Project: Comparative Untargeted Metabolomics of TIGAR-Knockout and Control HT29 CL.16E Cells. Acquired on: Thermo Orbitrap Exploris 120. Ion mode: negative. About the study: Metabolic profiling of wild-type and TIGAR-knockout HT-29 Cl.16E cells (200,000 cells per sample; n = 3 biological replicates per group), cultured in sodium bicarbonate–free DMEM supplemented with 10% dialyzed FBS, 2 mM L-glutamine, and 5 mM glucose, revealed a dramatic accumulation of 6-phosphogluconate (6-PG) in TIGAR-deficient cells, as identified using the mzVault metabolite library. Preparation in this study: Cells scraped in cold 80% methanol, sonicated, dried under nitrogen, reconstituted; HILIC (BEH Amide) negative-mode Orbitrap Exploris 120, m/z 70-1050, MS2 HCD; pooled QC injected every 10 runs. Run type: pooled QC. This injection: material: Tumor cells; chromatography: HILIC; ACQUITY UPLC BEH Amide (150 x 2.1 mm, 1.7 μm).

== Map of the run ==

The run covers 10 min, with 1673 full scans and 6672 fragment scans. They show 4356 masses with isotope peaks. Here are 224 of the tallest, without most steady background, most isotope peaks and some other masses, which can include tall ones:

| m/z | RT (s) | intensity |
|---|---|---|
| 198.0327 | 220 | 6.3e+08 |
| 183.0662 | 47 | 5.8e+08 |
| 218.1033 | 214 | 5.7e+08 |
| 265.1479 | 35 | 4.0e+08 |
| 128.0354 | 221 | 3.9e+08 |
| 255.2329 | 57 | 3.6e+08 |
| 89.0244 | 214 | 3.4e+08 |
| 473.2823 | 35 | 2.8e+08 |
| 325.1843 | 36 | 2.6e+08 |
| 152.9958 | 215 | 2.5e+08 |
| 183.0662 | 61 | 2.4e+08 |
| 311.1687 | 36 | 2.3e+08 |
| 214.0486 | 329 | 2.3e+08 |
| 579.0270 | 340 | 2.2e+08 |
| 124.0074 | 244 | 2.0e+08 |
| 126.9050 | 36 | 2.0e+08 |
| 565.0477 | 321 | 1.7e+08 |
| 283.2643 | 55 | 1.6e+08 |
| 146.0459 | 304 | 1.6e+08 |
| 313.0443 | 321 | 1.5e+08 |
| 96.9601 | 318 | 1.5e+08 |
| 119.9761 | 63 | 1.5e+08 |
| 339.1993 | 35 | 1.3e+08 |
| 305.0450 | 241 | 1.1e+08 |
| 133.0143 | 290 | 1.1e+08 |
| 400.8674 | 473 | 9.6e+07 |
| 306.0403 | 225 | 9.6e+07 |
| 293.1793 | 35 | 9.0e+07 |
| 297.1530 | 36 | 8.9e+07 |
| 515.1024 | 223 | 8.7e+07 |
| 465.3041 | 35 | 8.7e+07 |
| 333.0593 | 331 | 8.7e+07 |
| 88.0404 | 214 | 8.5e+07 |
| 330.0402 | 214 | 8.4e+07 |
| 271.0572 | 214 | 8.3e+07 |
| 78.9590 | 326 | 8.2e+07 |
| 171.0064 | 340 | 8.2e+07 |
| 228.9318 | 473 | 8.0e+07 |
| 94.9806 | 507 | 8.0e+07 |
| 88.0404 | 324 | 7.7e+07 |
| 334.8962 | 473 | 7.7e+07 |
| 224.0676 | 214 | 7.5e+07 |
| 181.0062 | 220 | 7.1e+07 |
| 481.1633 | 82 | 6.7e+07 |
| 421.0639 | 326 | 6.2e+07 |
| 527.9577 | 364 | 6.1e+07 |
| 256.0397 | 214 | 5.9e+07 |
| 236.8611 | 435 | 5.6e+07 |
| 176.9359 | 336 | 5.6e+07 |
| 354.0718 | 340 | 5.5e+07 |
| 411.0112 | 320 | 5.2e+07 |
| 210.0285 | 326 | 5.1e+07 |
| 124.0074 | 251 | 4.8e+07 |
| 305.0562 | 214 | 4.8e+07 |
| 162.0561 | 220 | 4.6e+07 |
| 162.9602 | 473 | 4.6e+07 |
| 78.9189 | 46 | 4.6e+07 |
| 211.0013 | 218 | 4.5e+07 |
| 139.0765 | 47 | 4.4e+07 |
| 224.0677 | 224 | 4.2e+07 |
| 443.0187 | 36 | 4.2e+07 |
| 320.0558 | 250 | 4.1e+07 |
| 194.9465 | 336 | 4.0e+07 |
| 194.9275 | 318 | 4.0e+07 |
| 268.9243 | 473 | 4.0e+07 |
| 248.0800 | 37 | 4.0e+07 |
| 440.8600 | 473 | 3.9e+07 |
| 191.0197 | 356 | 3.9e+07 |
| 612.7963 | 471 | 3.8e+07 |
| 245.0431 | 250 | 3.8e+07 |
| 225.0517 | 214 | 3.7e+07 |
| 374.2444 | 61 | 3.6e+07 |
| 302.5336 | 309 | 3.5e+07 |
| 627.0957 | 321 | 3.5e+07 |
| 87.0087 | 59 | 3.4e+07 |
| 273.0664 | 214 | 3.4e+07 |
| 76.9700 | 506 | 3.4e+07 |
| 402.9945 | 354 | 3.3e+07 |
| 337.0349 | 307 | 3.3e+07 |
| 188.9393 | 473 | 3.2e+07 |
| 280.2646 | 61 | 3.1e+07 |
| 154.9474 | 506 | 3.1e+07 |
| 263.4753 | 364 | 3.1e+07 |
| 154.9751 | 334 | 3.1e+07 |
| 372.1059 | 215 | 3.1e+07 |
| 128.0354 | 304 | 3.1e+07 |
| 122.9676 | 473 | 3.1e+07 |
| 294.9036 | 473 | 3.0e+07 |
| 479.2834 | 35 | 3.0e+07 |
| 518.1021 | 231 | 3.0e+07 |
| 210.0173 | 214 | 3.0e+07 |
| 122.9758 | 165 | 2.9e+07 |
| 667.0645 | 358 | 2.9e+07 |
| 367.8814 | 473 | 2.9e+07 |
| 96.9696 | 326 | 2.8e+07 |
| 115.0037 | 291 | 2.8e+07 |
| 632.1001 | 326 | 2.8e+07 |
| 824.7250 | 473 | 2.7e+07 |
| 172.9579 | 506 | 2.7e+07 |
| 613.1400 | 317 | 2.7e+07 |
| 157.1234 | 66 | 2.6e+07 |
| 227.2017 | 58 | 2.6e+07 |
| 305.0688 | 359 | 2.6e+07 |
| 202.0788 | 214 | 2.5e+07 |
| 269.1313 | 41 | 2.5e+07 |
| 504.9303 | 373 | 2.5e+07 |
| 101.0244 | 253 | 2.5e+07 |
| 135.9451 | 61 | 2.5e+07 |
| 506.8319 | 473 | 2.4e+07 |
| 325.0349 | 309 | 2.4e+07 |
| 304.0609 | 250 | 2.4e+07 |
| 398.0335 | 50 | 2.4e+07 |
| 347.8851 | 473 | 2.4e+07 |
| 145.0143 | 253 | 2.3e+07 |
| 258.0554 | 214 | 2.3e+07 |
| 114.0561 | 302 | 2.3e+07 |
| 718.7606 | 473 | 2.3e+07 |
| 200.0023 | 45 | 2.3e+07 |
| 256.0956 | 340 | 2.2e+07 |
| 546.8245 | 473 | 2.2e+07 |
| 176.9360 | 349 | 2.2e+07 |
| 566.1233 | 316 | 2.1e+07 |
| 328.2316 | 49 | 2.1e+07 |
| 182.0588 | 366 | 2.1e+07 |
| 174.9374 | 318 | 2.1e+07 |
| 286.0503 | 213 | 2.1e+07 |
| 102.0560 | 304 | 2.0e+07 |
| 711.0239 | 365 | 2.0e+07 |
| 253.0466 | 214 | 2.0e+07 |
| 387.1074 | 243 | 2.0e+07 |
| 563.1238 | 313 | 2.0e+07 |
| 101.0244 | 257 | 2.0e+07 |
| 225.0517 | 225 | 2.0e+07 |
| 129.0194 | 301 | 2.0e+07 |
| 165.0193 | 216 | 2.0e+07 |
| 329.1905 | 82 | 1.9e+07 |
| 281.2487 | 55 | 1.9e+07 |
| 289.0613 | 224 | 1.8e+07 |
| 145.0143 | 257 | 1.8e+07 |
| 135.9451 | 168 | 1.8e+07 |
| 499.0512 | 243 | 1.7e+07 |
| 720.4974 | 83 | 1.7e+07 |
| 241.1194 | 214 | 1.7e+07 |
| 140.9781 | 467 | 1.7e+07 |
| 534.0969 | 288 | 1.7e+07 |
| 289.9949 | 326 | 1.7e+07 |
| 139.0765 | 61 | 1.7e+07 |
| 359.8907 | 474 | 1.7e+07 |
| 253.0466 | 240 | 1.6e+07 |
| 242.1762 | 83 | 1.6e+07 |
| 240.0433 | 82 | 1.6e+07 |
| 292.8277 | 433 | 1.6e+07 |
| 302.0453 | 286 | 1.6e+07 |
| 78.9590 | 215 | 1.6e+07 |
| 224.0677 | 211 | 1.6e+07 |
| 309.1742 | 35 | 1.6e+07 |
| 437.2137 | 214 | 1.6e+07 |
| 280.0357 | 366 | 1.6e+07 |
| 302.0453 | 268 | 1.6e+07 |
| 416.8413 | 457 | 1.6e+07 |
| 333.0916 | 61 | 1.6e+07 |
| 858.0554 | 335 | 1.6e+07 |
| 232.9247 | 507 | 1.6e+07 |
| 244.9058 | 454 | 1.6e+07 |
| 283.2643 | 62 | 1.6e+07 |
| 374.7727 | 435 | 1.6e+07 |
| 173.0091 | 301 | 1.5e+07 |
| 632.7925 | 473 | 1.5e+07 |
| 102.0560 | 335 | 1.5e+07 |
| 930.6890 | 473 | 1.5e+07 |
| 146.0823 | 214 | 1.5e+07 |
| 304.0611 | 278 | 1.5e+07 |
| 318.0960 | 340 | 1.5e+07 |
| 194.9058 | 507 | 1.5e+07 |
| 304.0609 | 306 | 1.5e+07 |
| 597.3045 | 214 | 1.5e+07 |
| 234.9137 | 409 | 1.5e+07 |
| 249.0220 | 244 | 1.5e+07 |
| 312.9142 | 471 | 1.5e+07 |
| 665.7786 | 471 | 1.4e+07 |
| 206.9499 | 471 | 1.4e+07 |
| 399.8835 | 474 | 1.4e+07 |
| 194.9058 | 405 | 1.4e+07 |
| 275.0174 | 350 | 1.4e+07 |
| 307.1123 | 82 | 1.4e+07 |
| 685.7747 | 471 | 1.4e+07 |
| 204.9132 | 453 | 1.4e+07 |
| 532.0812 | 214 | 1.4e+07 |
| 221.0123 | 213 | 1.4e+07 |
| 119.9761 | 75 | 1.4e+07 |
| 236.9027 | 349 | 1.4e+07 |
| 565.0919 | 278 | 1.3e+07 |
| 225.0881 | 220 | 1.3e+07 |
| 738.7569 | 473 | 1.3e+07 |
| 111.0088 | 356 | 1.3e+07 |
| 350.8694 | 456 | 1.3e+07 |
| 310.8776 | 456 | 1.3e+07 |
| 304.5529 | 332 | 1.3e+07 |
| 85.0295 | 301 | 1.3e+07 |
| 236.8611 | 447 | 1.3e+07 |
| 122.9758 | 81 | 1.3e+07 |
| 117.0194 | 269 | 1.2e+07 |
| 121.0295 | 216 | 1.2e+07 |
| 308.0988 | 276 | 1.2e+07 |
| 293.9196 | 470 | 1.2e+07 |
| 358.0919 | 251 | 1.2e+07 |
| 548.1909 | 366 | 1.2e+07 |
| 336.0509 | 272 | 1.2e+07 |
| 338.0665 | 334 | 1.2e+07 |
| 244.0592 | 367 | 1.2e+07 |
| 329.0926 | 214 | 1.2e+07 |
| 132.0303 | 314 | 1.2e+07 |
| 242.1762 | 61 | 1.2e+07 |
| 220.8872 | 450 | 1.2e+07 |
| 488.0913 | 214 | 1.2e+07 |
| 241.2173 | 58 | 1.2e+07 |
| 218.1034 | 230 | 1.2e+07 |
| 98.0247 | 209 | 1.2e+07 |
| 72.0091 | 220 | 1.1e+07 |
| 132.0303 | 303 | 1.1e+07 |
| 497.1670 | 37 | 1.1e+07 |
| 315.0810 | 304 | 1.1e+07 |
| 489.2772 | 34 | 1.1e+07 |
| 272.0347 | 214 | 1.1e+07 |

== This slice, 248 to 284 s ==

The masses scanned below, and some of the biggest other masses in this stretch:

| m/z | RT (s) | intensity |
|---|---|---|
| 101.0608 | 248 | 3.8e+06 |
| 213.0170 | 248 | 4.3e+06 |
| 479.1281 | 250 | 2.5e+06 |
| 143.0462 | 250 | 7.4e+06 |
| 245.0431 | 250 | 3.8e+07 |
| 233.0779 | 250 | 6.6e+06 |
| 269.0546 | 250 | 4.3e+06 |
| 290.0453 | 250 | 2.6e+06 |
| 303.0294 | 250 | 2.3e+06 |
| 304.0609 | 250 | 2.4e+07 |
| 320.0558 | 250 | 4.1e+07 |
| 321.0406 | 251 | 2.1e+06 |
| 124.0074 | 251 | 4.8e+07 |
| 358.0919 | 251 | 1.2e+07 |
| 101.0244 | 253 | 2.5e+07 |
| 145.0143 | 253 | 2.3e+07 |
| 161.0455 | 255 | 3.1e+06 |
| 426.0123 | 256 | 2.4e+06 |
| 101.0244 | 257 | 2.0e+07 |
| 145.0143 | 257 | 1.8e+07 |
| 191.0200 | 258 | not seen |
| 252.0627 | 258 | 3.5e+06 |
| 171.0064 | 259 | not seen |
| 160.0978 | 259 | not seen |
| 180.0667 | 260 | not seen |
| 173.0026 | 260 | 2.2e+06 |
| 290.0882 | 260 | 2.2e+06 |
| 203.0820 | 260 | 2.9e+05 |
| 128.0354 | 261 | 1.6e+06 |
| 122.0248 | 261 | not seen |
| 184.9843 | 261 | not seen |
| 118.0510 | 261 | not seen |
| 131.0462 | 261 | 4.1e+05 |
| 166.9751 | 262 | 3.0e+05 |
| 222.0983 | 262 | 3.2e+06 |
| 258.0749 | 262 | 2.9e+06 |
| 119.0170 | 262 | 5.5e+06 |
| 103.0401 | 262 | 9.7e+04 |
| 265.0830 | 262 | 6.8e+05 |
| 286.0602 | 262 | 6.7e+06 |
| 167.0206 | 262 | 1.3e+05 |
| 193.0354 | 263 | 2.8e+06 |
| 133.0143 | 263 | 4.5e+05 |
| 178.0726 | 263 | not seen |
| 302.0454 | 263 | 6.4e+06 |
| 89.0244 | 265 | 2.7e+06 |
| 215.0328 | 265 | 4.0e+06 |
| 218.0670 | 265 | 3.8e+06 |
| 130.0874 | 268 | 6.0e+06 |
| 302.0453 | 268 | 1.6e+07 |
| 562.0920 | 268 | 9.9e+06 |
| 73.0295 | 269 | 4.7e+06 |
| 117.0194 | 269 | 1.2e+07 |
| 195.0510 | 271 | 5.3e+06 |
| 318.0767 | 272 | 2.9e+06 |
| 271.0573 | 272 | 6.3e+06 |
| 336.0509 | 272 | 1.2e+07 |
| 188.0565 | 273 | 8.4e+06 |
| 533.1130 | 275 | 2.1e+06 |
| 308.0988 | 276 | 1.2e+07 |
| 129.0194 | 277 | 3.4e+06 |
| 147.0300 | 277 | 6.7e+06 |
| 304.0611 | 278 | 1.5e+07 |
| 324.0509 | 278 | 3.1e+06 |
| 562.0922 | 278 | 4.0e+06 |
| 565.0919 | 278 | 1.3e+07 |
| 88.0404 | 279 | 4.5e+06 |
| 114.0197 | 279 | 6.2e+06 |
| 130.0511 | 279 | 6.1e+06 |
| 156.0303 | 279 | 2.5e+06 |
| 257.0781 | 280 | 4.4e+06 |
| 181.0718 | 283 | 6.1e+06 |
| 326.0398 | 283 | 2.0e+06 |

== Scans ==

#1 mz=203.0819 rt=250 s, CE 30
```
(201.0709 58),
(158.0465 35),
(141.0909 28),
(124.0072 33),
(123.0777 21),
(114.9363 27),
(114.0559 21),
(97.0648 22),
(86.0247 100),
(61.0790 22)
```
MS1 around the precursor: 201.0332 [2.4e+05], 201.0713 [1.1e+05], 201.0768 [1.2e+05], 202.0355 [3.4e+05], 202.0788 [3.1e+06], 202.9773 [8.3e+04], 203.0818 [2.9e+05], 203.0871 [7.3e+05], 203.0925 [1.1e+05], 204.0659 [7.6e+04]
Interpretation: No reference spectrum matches. No formula scored well. By mass alone: 114.0559 C5H8NO2-, 86.0247 C3H4NO2-. The spectrum may be mixed.

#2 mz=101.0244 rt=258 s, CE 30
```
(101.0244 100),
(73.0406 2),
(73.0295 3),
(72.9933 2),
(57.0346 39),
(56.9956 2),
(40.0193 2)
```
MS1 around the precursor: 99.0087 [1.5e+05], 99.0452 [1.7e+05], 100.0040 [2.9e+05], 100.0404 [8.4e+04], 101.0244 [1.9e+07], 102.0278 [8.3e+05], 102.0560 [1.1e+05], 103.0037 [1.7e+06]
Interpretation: Likely formula C4H6O3 ([M-H]-, ion C4H5O3-).
Peak assignments:
- 57.0346 C3H5O- (loss of CO2)
- 72.9933 C2HO3- (loss of C2H4)
- 73.0295 C3H5O2- (loss of CO)
- 101.0244 C4H5O3- precursor

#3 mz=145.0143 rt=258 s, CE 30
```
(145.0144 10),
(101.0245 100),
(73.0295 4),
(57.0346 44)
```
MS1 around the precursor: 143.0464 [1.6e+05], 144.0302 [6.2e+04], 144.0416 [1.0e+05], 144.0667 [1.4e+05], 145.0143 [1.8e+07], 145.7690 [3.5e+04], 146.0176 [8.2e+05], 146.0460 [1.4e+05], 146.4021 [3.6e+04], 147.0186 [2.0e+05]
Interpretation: Likely formula C5H6O5 ([M-H]-, ion C5H5O5-).
Ranked candidates for C5H6O5 [M-H]-:
- Alpha-ketoglutaric acid, O=C(O)CCC(=O)C(=O)O (0.38)
- 2-(carboxymethyl)oxirane-2-carboxylic acid, O=C(O)CC1(C(=O)O)CO1 (0.06)
- 5-hydroxy-2,4-dioxopentanoic acid, O=C(CO)CC(=O)C(=O)O (0.04)
- oxetane-2,3-dicarboxylic acid, O=C(O)C1COC1C(=O)O (0.04)
- none of these (0.48)
Peak assignments:
- 57.0346 C3H5O- (loss of C2O4)
- 73.0295 C3H5O2- (loss of C2O3)
- 101.0245 C4H5O3- (loss of CO2)
- 145.0144 C5H5O5- precursor

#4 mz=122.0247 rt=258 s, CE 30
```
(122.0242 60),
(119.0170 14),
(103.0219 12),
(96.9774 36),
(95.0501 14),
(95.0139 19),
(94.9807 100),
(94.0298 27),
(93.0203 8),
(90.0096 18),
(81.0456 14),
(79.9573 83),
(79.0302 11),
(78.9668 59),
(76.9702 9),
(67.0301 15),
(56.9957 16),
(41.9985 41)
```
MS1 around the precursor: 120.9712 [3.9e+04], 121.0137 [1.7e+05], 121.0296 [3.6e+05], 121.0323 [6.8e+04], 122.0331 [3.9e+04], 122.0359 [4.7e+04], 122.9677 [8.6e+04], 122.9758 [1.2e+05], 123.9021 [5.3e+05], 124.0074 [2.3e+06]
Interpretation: Likely formula C6H5NO2 ([M-H]-, ion C6H4NO2-).

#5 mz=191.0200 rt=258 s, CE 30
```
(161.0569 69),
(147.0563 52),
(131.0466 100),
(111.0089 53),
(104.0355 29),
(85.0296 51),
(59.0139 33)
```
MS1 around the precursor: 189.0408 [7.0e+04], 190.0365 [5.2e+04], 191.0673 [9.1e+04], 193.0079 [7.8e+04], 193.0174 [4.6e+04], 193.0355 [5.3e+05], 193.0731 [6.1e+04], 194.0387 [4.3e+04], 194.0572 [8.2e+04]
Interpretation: Tentative composition C6H7O7-. A better scan would help confirm this. Some main peaks are unassigned, so the spectrum may be mixed.

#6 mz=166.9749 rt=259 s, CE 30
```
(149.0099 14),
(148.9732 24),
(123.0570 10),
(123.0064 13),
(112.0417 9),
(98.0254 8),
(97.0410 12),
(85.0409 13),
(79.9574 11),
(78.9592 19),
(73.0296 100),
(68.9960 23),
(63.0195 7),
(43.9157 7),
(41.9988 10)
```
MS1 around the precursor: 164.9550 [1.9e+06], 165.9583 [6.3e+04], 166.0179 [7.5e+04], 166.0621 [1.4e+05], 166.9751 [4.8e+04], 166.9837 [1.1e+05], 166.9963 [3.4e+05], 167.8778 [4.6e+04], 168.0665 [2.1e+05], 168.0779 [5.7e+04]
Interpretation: The ion is C3H4O6P-. A better scan would help confirm this. Some main peaks are unassigned, so the spectrum may be mixed. The spectrum may be mixed.

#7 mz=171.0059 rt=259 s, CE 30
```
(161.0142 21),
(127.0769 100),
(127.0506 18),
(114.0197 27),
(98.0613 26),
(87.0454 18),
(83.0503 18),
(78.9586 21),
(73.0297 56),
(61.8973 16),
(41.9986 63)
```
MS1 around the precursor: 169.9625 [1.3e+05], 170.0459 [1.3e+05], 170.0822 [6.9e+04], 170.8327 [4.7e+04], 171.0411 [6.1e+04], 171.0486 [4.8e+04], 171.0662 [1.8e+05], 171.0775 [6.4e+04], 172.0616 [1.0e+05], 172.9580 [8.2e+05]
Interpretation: Likely formula C3H9O6P ([M-H]-, ion C3H8O6P-). Some main peaks are unassigned, so the spectrum may be mixed.

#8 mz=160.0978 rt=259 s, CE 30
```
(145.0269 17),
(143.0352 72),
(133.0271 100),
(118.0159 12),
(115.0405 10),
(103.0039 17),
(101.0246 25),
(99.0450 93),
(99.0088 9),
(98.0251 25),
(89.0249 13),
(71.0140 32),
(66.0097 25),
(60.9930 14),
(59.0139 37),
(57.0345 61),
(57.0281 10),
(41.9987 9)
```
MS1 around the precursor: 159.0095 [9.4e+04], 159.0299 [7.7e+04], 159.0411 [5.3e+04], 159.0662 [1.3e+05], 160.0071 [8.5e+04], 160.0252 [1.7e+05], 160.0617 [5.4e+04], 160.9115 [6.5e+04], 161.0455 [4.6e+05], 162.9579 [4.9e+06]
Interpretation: Tentative composition C7H14NO3-.
Peak assignments:
- 41.9987 CNO- (loss of C6H14O2)
- 57.0345 C3H5O- (loss of C4H9NO2)
- 59.0139 C2H3O2- (loss of C5H11NO)
- 60.9930 CHO3- (loss of C6H13N)
- 71.0140 C3H3O2- (loss of C4H11NO)
- 89.0249 C3H5O3- (loss of C4H9N)
- 98.0251 C4H4NO2-
- 99.0450 C5H7O2- (loss of C2H7NO)
- 101.0246 C4H5O3- (loss of C3H9N)
- 115.0405 C5H7O3- (loss of C2H7N)

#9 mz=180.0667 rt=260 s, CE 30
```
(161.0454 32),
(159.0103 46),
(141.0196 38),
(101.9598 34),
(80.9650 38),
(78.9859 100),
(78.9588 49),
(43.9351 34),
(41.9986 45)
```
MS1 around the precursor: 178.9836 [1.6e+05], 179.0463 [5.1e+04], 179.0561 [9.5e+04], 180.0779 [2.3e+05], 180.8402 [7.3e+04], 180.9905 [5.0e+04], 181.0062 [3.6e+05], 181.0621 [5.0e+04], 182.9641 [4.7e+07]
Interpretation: Likely formula C9H11NO3 ([M-H]-, ion C9H10NO3-). Some main peaks are unassigned, so the spectrum may be mixed.

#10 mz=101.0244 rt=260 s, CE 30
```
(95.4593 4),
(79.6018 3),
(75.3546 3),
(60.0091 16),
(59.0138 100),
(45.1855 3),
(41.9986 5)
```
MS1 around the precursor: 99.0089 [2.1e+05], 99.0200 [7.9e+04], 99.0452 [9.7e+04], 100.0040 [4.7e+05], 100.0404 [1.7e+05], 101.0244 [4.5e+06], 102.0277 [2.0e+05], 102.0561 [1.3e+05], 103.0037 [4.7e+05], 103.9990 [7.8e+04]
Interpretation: Comes out with scan 3, whose fragments include this mass, so it may be a piece broken off in the ion source. Without that clue: Likely formula C4H6O3 ([M-H]-, ion C4H5O3-).
Ranked candidates for C4H6O3 [M-H]-:
- Acetic anhydride, CC(=O)OC(C)=O (0.18)
- none of these (0.82)
Peak assignments:
- 59.0138 C2H3O2- (loss of C2H2O)

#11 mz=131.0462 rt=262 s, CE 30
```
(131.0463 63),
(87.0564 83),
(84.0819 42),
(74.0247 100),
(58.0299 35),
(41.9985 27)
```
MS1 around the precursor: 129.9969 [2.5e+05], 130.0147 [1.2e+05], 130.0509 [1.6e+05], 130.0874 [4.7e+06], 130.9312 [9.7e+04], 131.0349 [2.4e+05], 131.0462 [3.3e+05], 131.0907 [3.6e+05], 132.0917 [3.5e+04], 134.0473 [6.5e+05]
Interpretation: Likely formula C4H8N2O3 ([M-H]-, ion C4H7N2O3-).
Ranked candidates for C4H8N2O3 [M-H]-:
- Glycyl-glycine, NCC(=O)NCC(=O)O (0.42)
- none of these (0.58)
Peak assignments:
- 41.9985 CNO- (loss of C3H7NO2)
- 58.0299 C2H4NO- (loss of C2H3NO2)
- 74.0247 C2H4NO2- (loss of C2H3NO)
- 87.0564 C3H7N2O- (loss of CO2)
- 131.0463 C4H7N2O3- precursor

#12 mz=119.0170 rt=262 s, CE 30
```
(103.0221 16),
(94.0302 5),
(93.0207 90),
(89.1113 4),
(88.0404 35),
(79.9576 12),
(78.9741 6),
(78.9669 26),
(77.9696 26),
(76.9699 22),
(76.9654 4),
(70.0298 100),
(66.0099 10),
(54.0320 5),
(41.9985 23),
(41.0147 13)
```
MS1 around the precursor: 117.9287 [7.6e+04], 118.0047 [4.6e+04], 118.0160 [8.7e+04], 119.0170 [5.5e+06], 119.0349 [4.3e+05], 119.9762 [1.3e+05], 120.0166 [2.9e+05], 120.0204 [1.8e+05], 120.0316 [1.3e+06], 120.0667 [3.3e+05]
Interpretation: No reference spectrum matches. No formula scored well. Precursor loses C3H6 to 76.9699.

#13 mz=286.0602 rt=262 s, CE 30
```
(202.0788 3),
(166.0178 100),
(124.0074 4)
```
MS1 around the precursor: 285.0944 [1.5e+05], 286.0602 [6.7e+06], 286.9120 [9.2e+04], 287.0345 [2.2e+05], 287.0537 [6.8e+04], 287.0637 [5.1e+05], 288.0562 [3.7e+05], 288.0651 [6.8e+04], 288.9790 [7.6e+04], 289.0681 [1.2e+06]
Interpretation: Likely formula C8H17NO8S ([M-H]-, ion C8H16NO8S-).
Ranked candidates for C8H17NO8S [M-H]-:
- O=S(=O)(O)CCNC1OC(CO)C(O)C(O)C1O (0.11)
- O=CC(NCCS(=O)(=O)O)C(O)C(O)C(O)CO (in silico) (0.06)
- O=C(CNCCS(=O)(=O)O)C(O)C(O)C(O)CO (0.04)
- none of these (0.79)
Peak assignments:
- 166.0178 C4H8NO4S- (loss of C4H8O4)

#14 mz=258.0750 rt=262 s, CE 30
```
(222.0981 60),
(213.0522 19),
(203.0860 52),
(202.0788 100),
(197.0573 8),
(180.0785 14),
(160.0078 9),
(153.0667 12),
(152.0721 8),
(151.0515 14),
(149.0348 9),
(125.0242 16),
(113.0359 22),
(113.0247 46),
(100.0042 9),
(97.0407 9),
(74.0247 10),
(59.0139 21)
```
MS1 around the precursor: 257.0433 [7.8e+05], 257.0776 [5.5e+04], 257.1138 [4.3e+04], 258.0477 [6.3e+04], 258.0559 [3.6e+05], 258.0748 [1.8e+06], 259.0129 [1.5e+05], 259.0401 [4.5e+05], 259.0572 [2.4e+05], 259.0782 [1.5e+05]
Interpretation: The ion is C8H17ClNO6-. This ion alone may not settle the call. Some main peaks are unassigned, so the spectrum may be mixed.

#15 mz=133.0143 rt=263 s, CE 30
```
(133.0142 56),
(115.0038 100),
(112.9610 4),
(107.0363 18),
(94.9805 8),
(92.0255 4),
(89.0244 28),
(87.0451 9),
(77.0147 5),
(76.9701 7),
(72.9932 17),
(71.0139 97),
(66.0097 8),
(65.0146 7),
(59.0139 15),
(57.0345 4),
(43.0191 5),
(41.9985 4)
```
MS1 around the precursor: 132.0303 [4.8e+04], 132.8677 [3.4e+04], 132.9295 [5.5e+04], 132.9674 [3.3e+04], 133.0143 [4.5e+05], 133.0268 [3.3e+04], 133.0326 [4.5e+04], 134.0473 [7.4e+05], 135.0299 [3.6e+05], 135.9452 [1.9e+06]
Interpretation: The ion is C4H5O5-. Likely class: Hydroxy acids and derivatives.
Peak assignments:
- 43.0191 C2H3O- (loss of C2H2O4)
- 59.0139 C2H3O2- (loss of C2H2O3)
- 71.0139 C3H3O2- (loss of CH2O3)
- 72.9932 C2HO3- (loss of C2H4O2)
- 89.0244 C3H5O3- (loss of CO2)
- 115.0038 C4H3O4- (loss of H2O)
- 133.0142 C4H5O5- precursor

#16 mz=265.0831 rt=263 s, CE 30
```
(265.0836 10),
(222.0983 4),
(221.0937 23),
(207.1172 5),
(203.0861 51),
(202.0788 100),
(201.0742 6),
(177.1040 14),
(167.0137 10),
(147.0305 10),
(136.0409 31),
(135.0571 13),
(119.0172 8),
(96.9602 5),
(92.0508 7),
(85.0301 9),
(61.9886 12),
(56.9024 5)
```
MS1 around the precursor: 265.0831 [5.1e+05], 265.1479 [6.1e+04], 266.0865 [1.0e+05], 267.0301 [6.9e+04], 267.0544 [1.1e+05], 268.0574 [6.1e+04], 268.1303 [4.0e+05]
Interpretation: The ion is C12H13N2O5-. Some main peaks are unassigned, so the spectrum may be mixed.

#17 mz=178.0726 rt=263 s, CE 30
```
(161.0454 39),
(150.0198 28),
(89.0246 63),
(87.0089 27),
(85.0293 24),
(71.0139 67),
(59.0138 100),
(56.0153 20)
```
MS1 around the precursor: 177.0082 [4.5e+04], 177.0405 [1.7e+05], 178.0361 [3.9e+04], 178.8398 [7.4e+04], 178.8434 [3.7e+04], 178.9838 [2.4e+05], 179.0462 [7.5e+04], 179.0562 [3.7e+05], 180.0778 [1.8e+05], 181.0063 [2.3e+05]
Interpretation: Likely formula C6H13NO5 ([M-H]-, ion C6H12NO5-). Likely class: Organooxygen compounds.
Ranked candidates for C6H13NO5 [M-H]-:
- 2-amino-6-(hydroxymethyl)oxane-3,4,5-triol, NC1OC(CO)C(O)C(O)C1O (0.18)
- 2-amino-2,5-bis(hydroxymethyl)oxolane-3,4-diol, NC1(CO)OC(CO)C(O)C1O (0.12)
- Glucosamine, NC1C(O)OC(CO)C(O)C1O (0.10)
- 3-amino-3-deoxy-glucopyranose, NC1C(O)C(O)OC(CO)C1O (0.05)
- none of these (0.55)
Peak assignments:
- 59.0138 C2H3O2- (loss of C4H9NO3)
- 71.0139 C3H3O2- (loss of C3H9NO3)
- 85.0293 C4H5O2- (loss of C2H7NO3)
- 87.0089 C3H3O3- (loss of C3H9NO2)
- 89.0246 C3H5O3- (loss of C3H7NO2)
- 161.0454 C6H9O5- (loss of NH3)

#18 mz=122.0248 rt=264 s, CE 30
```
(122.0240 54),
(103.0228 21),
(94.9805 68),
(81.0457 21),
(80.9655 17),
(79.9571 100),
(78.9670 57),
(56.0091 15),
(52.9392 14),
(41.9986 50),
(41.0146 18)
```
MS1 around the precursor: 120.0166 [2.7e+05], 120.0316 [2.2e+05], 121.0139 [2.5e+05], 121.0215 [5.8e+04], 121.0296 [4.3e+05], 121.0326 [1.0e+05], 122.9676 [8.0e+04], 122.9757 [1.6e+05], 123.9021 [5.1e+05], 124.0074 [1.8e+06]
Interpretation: Likely formula C6H5NO2 ([M-H]-, ion C6H4NO2-).

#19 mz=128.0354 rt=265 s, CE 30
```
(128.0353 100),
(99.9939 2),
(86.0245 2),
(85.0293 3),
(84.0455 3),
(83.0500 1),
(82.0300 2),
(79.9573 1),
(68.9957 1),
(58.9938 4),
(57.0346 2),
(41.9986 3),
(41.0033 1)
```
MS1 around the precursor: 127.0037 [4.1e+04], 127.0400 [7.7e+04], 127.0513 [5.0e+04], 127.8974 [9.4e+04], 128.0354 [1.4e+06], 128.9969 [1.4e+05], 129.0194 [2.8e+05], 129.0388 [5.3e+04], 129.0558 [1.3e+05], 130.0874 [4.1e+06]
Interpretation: The ion is C5H6NO3-.
Peak assignments:
- 41.0033 C2HO- (loss of C3H5NO2)
- 41.9986 CNO- (loss of C4H6O2)
- 57.0346 C3H5O- (loss of C2HNO2)
- 82.0300 C4H4NO- (loss of CH2O2)
- 84.0455 C4H6NO- (loss of CO2)
- 85.0293 C4H5O2- (loss of HNCO)
- 86.0245 C3H4NO2- (loss of C2H2O)
- 128.0353 C5H6NO3- precursor

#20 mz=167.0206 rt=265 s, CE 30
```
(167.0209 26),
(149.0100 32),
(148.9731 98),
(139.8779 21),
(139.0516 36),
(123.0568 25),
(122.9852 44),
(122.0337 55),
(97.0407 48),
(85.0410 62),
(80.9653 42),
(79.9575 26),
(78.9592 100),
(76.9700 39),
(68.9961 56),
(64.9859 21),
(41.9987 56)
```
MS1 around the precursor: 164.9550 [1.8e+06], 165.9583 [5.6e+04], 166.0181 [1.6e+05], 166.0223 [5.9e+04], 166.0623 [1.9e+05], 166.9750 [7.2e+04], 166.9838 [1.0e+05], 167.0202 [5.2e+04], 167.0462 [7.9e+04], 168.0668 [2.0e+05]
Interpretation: Likely inorganic or metal-containing ion. The spectrum may be mixed.

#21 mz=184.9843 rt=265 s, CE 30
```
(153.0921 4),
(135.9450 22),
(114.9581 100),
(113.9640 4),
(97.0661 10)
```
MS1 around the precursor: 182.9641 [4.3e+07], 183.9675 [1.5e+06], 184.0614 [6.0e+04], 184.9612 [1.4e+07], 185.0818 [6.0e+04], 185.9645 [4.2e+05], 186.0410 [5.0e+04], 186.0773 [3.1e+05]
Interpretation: Likely inorganic or metal-containing ion.

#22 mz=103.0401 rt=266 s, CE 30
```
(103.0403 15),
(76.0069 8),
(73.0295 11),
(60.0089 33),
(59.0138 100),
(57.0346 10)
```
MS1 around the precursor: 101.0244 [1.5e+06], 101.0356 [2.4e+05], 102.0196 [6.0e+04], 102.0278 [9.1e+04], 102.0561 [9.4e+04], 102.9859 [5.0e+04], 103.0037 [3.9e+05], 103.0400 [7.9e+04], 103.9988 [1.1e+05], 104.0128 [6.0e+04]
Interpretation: The ion is C4H7O3-.
Peak assignments:
- 57.0346 C3H5O- (loss of CH2O2)
- 59.0138 C2H3O2- (loss of C2H4O)
- 73.0295 C3H5O2- (loss of CH2O)
- 103.0403 C4H7O3- precursor

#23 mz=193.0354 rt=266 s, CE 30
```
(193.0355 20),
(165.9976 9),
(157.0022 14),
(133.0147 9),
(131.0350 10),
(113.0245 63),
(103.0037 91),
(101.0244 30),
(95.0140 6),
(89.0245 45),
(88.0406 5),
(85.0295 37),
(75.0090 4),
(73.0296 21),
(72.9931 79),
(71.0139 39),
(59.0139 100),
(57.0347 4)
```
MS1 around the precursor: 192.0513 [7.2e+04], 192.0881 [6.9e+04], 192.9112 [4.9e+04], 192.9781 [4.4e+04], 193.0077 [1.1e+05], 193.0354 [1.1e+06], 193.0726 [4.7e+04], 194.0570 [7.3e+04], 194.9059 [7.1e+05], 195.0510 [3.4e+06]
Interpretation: The ion is C6H9O7-. Likely class: Organooxygen compounds.
Peak assignments:
- 57.0347 C3H5O- (loss of C3H4O6)
- 59.0139 C2H3O2- (loss of C4H6O5)
- 71.0139 C3H3O2- (loss of C3H6O5)
- 72.9931 C2HO3- (loss of C4H8O4)
- 73.0296 C3H5O2- (loss of C3H4O5)
- 85.0295 C4H5O2- (loss of C2H4O5)
- 89.0245 C3H5O3- (loss of C3H4O4)
- 95.0140 C5H3O2-
- 101.0244 C4H5O3- (loss of C2H4O4)
- 103.0037 C3H3O4- (loss of C3H6O3)
- 113.0245 C5H5O3- (loss of CH4O4)
- 131.0350 C5H7O4- (loss of CH2O3)
- 133.0147 C4H5O5- (loss of C2H4O2)
- 193.0355 C6H9O7- precursor

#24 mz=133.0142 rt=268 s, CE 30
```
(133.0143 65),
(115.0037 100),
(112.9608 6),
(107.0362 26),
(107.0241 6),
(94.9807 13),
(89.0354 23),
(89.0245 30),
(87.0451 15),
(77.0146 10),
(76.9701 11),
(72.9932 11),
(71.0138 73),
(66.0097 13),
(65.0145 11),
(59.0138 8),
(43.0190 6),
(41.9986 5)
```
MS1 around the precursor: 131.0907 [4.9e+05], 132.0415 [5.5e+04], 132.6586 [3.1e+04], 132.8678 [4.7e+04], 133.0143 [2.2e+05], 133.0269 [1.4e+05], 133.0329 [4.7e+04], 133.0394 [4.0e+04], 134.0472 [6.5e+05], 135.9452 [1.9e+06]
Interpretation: The ion is C4H5O5-. Likely class: Hydroxy acids and derivatives.
Peak assignments:
- 43.0190 C2H3O- (loss of C2H2O4)
- 59.0138 C2H3O2- (loss of C2H2O3)
- 71.0138 C3H3O2- (loss of CH2O3)
- 72.9932 C2HO3- (loss of C2H4O2)
- 89.0245 C3H5O3- (loss of CO2)
- 115.0037 C4H3O4- (loss of H2O)
- 133.0143 C4H5O5- precursor

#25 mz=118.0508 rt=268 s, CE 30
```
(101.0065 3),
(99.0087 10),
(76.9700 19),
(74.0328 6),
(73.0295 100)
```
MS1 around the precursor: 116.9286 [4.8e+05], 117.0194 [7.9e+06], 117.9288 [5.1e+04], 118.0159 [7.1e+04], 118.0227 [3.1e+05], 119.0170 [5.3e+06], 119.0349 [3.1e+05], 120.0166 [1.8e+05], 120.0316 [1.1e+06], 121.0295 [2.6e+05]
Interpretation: Likely formula C4H9NO3 ([M-H]-, ion C4H8NO3-).
Ranked candidates for C4H9NO3 [M-H]-:
- 3-amino-3-hydroxy-2-methylpropanoic acid, CC(C(=O)O)C(N)O (0.05)
- threonine, CC(O)C(N)C(=O)O (0.05)
- none of these (0.90)
Peak assignments:
- 73.0295 C3H5O2- (loss of CH3NO)

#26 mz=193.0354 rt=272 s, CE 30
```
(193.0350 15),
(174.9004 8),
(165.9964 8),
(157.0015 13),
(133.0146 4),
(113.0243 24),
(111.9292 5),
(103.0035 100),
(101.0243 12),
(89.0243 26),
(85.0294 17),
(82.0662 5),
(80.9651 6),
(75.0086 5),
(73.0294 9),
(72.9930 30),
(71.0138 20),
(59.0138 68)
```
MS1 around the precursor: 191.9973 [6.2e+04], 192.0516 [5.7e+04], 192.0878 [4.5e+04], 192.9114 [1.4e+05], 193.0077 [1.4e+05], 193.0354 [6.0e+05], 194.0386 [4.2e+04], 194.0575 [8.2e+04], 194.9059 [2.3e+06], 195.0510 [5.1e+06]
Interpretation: The ion is C6H9O7-. Likely class: Organooxygen compounds.
Peak assignments:
- 59.0138 C2H3O2- (loss of C4H6O5)
- 71.0138 C3H3O2- (loss of C3H6O5)
- 72.9930 C2HO3- (loss of C4H8O4)
- 73.0294 C3H5O2- (loss of C3H4O5)
- 75.0086 C2H3O3- (loss of C4H6O4)
- 85.0294 C4H5O2- (loss of C2H4O5)
- 89.0243 C3H5O3- (loss of C3H4O4)
- 101.0243 C4H5O3- (loss of C2H4O4)
- 103.0035 C3H3O4- (loss of C3H6O3)
- 113.0243 C5H5O3- (loss of CH4O4)
- 133.0146 C4H5O5- (loss of C2H4O2)
- 193.0350 C6H9O7- precursor

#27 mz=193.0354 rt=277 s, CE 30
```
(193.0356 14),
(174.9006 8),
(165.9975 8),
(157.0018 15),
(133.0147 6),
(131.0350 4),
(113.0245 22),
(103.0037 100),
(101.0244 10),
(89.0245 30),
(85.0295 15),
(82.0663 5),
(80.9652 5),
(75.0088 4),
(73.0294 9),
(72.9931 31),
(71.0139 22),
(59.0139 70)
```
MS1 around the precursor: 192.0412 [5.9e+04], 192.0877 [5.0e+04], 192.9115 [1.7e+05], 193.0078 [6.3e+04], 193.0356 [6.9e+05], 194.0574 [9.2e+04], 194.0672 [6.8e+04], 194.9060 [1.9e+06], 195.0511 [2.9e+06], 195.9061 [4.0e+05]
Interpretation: The ion is C6H9O7-. Likely class: Organooxygen compounds.
Peak assignments:
- 59.0139 C2H3O2- (loss of C4H6O5)
- 71.0139 C3H3O2- (loss of C3H6O5)
- 72.9931 C2HO3- (loss of C4H8O4)
- 73.0294 C3H5O2- (loss of C3H4O5)
- 85.0295 C4H5O2- (loss of C2H4O5)
- 89.0245 C3H5O3- (loss of C3H4O4)
- 101.0244 C4H5O3- (loss of C2H4O4)
- 103.0037 C3H3O4- (loss of C3H6O3)
- 113.0245 C5H5O3- (loss of CH4O4)
- 133.0147 C4H5O5- (loss of C2H4O2)
- 193.0356 C6H9O7- precursor

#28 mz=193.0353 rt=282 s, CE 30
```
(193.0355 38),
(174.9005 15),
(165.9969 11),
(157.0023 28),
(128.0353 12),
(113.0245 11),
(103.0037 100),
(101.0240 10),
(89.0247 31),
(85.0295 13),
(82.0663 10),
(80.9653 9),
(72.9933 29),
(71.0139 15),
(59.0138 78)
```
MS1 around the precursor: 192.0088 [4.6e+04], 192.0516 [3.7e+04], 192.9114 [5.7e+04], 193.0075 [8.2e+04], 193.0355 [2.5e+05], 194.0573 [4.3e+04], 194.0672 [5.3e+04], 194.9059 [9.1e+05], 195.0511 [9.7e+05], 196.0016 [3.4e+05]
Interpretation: The ion is C6H9O7-. Likely class: Organooxygen compounds.
Peak assignments:
- 59.0138 C2H3O2- (loss of C4H6O5)
- 71.0139 C3H3O2- (loss of C3H6O5)
- 72.9933 C2HO3- (loss of C4H8O4)
- 85.0295 C4H5O2- (loss of C2H4O5)
- 89.0247 C3H5O3- (loss of C3H4O4)
- 101.0240 C4H5O3- (loss of C2H4O4)
- 103.0037 C3H3O4- (loss of C3H6O3)
- 113.0245 C5H5O3- (loss of CH4O4)
- 193.0355 C6H9O7- precursor

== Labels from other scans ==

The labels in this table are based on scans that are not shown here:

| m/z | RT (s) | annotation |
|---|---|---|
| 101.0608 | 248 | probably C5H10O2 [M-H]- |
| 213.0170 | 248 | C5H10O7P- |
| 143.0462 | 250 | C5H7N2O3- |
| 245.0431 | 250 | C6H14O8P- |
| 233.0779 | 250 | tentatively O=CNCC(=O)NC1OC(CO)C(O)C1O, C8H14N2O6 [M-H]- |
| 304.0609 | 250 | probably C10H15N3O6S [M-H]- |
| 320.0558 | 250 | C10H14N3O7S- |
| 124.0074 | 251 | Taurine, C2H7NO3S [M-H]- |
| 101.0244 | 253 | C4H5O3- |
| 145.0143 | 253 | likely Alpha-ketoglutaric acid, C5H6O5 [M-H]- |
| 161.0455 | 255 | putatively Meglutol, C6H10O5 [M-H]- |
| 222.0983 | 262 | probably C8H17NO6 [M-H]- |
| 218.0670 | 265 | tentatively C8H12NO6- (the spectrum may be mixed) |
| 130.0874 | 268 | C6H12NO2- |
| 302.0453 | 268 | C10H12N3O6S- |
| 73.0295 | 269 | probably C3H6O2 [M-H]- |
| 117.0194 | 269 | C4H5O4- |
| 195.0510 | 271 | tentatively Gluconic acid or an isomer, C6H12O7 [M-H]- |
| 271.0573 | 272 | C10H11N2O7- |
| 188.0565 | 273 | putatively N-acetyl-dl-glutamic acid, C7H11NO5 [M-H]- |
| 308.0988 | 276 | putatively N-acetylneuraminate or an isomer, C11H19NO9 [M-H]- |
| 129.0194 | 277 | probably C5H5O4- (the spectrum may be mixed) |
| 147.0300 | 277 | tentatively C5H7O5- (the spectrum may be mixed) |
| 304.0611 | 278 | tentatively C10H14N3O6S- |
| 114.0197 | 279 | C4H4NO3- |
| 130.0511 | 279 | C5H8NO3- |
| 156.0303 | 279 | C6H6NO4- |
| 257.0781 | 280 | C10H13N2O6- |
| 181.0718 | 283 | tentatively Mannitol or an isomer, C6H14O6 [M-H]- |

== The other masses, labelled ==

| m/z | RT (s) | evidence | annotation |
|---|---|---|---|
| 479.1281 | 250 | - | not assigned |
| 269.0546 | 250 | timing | probably [M+Cl]- of the molecule that gives 233.0779 (tentatively O=CNCC(=O)NC1OC(CO)C(O)C1O) |
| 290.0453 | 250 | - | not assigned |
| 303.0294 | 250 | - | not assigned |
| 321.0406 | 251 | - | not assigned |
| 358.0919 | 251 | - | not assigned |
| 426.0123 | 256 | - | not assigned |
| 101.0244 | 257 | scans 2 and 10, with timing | C4H5O3-, probably an in-source fragment of the molecule that gives 145.0143 (C5H6O5) |
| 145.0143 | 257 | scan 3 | probably C5H6O5 [M-H]- |
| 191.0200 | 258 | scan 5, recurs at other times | tentatively C6H7O7- (the spectrum may be mixed) (not in the survey scan, so doubtful) (perhaps background, or a peak's tail) |
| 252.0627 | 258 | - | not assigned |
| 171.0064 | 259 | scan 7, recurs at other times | probably C3H9O6P [M-H]- (the spectrum may be mixed) (not in the survey scan, so doubtful) (perhaps background, or a peak's tail) |
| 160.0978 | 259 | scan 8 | tentatively C7H14NO3- (not in the survey scan, so doubtful) |
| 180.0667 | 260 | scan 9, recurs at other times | probably C9H11NO3 [M-H]- (the spectrum may be mixed) (not in the survey scan, so doubtful) (perhaps background, or a peak's tail) |
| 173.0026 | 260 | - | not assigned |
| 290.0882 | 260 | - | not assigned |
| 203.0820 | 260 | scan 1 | not assigned |
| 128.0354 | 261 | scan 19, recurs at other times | C5H6NO3- (perhaps background, or a peak's tail) |
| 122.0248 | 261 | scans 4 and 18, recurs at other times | probably C6H5NO2 [M-H]- (not in the survey scan, so doubtful) (perhaps background, or a peak's tail) |
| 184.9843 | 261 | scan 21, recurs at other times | probably an inorganic or metal-containing ion (not in the survey scan, so doubtful) (perhaps background, or a peak's tail) |
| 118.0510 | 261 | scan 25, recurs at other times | probably C4H9NO3 [M-H]- (not in the survey scan, so doubtful) (perhaps background, or a peak's tail) |
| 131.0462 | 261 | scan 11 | probably C4H8N2O3 [M-H]- |
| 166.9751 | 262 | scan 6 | probably C3H4O6P- (the spectrum may be mixed) |
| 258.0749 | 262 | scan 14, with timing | probably [M+Cl]- of the molecule that gives 222.0983 (C8H17NO6) |
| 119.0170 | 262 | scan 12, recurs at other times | not assigned (perhaps background, or a peak's tail) |
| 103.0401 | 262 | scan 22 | C4H7O3- |
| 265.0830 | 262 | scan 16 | probably C12H13N2O5- (the spectrum may be mixed) |
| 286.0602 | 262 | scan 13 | probably C8H17NO8S [M-H]- |
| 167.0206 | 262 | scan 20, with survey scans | probably an isotope peak of 166.0180 |
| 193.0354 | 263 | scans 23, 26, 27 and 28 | C6H9O7- |
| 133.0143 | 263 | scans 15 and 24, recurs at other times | C4H5O5- (perhaps background, or a peak's tail) |
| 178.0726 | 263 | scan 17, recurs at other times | probably C6H13NO5 [M-H]- (not in the survey scan, so doubtful) (perhaps background, or a peak's tail) |
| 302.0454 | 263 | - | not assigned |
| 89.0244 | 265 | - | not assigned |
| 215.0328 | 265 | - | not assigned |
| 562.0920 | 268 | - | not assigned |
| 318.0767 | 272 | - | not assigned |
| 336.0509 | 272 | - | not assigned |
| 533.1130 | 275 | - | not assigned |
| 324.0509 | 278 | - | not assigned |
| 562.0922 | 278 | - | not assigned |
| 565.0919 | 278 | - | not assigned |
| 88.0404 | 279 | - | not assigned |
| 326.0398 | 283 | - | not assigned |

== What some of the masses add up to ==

- At 250 s, 2 masses probably come from one molecule, tentatively O=CNCC(=O)NC1OC(CO)C(O)C1O (C8H14N2O6): 233.0779 [M-H]- and 269.0546 [M+Cl]-.
- At 257 s, 2 masses probably come from one molecule, C5H6O5: 145.0143 [M-H]- and 101.0244 fragment.
- At 262 s, 2 masses probably come from one molecule, C8H17NO6: 222.0983 [M-H]- and 258.0749 [M+Cl]-.